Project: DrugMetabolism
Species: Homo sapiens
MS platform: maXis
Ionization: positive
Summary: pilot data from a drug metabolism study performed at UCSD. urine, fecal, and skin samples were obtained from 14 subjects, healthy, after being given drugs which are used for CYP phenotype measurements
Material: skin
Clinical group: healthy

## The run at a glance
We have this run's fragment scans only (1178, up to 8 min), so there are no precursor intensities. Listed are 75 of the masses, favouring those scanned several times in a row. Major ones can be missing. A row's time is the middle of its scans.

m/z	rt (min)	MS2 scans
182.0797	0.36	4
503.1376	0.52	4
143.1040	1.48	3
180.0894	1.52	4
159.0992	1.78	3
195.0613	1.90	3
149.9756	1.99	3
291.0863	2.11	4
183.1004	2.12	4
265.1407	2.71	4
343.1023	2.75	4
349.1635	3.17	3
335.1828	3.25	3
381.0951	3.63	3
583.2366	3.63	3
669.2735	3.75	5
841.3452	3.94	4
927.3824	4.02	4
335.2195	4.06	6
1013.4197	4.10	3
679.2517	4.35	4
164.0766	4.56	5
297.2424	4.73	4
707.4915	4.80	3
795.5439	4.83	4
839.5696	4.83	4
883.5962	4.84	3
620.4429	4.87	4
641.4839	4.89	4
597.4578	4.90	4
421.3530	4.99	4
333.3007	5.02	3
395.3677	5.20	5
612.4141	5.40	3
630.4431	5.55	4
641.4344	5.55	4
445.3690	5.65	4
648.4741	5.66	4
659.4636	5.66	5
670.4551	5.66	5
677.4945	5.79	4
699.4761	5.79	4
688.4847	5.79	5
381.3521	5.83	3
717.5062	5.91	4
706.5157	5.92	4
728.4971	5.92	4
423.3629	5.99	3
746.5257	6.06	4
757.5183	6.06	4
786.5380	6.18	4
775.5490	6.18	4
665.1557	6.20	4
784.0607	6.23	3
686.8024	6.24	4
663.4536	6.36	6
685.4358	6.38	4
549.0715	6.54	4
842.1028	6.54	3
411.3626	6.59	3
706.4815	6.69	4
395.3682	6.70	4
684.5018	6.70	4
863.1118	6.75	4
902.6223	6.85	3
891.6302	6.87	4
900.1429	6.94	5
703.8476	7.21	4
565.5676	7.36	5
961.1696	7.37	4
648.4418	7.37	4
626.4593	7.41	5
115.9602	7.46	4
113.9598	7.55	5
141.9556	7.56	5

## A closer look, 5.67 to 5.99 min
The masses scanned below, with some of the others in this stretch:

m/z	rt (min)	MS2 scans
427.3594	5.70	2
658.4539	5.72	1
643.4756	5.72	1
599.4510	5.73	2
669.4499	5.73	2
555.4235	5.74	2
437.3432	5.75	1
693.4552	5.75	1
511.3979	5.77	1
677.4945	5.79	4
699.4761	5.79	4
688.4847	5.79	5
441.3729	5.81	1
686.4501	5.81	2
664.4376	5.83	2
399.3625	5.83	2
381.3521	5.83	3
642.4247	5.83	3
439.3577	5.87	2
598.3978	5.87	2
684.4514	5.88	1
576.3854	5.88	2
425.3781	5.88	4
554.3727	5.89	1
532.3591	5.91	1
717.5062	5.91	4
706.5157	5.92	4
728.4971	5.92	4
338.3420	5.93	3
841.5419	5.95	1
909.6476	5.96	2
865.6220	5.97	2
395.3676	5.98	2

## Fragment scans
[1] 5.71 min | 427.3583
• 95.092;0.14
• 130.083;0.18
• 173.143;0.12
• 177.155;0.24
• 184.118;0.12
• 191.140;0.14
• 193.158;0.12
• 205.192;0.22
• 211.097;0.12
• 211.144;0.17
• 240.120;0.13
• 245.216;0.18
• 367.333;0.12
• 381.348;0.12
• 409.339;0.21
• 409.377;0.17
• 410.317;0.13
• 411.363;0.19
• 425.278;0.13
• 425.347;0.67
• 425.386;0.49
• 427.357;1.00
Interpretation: Tentative composition C29H47O2+. This scan alone may not settle the call. Some main peaks are unassigned, so the spectrum may be mixed.

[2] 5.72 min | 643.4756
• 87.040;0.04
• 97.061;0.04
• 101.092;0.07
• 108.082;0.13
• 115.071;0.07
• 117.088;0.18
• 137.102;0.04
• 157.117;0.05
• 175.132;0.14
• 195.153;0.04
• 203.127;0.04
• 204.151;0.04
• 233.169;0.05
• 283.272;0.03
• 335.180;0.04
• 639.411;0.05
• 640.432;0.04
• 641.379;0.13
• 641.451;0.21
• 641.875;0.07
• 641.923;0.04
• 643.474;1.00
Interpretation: Tentative composition C36H67O9+. This scan alone may not settle the call.

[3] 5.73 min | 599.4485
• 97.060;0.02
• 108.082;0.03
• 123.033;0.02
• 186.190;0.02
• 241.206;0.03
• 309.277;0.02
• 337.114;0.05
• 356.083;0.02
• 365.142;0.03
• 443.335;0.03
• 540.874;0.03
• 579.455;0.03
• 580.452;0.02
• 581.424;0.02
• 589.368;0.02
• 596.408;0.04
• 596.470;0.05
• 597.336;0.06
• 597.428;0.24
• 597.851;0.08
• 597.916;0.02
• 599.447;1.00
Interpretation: Tentative composition C32H64NaO8+. This ion alone may not settle the call.

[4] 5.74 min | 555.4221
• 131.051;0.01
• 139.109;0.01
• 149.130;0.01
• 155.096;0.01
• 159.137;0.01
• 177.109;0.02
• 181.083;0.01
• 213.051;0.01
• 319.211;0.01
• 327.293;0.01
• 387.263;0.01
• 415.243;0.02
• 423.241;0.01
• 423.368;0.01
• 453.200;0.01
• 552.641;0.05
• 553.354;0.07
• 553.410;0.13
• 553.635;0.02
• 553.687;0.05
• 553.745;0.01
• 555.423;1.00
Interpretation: Tentative composition C30H60NaO7+. This ion alone may not settle the call.

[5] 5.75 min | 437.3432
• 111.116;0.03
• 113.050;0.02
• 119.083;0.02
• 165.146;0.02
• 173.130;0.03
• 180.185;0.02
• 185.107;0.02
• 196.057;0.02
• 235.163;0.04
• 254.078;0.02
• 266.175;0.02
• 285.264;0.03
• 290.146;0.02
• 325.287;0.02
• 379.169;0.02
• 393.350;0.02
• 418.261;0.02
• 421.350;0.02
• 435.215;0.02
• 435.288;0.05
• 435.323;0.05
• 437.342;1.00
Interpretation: Tentative composition C30H45O2+. This scan alone may not settle the call.

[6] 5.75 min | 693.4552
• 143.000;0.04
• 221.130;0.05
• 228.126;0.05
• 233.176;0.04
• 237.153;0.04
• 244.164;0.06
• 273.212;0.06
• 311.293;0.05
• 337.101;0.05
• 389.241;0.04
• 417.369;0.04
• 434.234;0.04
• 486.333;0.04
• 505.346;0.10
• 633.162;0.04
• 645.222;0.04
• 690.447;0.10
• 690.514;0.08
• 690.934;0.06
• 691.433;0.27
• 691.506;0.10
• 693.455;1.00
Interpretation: The ion is C37H66NaO10+. This ion alone may not settle the call.

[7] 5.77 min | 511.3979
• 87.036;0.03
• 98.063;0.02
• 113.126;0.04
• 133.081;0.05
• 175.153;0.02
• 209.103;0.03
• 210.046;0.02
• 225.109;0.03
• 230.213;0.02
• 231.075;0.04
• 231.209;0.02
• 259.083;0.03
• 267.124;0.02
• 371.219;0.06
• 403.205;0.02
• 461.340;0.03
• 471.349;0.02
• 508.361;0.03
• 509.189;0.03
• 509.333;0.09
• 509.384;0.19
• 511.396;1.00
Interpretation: Tentative composition C28H56NaO6+. This ion alone may not settle the call.

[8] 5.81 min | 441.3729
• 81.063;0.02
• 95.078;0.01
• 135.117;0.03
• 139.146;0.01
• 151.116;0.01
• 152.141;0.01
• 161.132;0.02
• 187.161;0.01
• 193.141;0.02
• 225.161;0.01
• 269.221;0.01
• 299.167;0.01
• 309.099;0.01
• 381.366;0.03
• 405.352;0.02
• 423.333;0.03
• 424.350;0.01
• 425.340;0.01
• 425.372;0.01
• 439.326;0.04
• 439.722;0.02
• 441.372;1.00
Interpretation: The ion is C30H49O2+. This scan alone may not settle the call.

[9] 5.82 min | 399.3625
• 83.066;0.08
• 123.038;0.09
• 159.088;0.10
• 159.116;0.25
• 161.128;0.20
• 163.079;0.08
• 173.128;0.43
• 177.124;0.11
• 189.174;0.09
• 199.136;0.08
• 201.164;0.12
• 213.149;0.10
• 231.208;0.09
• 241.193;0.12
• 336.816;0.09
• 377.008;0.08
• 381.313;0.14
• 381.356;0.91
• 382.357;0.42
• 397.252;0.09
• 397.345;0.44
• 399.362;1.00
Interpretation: Tentative composition C28H47O+.

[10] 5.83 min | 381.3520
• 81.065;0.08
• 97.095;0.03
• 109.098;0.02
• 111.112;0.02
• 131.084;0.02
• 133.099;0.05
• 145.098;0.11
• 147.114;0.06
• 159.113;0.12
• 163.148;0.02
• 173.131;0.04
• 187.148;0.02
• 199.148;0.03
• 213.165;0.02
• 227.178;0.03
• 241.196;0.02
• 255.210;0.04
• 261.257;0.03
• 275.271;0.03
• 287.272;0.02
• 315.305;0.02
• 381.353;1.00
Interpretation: The ion is C28H45+.

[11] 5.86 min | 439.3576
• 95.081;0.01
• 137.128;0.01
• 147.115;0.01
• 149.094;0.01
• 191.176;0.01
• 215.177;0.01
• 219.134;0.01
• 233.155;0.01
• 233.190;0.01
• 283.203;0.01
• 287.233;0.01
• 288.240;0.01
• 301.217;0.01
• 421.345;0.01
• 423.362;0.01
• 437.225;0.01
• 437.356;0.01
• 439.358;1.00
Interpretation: Tentative composition C30H47O2+.

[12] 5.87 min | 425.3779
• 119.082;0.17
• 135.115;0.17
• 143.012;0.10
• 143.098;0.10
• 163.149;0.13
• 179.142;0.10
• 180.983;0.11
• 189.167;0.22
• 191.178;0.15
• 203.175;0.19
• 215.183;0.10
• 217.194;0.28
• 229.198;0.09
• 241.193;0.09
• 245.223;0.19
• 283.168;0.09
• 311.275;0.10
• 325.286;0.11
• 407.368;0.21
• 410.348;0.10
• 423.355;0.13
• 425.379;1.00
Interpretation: Tentative composition C30H49O+.

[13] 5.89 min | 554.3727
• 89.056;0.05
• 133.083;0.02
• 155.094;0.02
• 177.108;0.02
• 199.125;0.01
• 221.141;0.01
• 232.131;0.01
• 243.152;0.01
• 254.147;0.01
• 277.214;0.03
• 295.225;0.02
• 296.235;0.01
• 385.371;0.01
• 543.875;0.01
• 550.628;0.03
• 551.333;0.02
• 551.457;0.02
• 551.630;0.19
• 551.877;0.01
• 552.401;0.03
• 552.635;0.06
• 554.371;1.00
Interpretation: Tentative composition C30H52NO8+. The call may need more than this one scan.

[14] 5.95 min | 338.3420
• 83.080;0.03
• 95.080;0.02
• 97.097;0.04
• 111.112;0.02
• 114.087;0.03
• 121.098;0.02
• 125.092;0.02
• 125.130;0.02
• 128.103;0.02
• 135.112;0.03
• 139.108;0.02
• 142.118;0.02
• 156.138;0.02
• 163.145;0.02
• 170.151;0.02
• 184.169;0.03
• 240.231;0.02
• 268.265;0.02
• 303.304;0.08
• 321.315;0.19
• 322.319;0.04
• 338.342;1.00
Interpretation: Probably FA 22:1 amide, C22H43NO, as [M+H]+. This scan alone may not settle the call.
Peaks: 156.138: C9H18NO+ | 184.169: C11H22NO+ | 240.231: C15H30NO+ loss of C7H14 | 268.265: C17H34NO+ loss of C5H10 | 303.304: C22H39+ loss of H2O + NH3 | 321.315: C22H41O+ loss of NH3 | 338.342: precursor

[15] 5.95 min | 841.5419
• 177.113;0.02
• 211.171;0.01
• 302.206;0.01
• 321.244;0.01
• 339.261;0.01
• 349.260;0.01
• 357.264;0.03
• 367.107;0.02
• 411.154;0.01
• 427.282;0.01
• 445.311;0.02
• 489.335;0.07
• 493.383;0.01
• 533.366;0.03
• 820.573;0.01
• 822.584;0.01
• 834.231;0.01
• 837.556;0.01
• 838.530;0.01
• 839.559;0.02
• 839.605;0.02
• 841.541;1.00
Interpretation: Unknown.

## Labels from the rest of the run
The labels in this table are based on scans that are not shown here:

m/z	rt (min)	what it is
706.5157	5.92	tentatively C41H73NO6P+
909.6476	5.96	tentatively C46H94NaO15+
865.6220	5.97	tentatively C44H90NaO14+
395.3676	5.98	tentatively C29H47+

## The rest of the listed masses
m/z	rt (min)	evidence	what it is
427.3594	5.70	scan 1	tentatively C29H47O2+ (the spectrum may be mixed)
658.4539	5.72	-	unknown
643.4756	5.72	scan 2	tentatively C36H67O9+
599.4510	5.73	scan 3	tentatively C32H64NaO8+
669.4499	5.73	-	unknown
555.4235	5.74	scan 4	tentatively C30H60NaO7+
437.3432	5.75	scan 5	tentatively C30H45O2+
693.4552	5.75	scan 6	probably C37H66NaO10+
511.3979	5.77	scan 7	tentatively C28H56NaO6+
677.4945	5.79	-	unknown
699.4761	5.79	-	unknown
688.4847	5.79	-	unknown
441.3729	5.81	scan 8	probably C30H49O2+
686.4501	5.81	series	probably a PEG-type polymer or detergent, in a series 44.026 Da apart in neutral mass
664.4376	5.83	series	probably a PEG-type polymer or detergent, in a series 44.026 Da apart in neutral mass
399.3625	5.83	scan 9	tentatively C28H47O+
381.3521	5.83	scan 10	probably C28H45+
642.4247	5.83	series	probably a PEG-type polymer or detergent, in a series 44.026 Da apart in neutral mass
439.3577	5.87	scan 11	tentatively C30H47O2+
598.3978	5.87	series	probably a PEG-type polymer or detergent, in a series 44.026 Da apart in neutral mass
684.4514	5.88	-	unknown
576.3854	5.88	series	probably a PEG-type polymer or detergent, in a series 44.026 Da apart in neutral mass
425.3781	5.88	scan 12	tentatively C30H49O+
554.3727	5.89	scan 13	tentatively C30H52NO8+, in a PEG-type series, so probably a contaminant
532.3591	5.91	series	probably a PEG-type polymer or detergent, in a series 44.026 Da apart in neutral mass
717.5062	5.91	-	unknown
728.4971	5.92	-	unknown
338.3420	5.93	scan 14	likely FA 22:1 amide, C22H43NO [M+H]+, usually a lab contaminant
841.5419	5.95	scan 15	unknown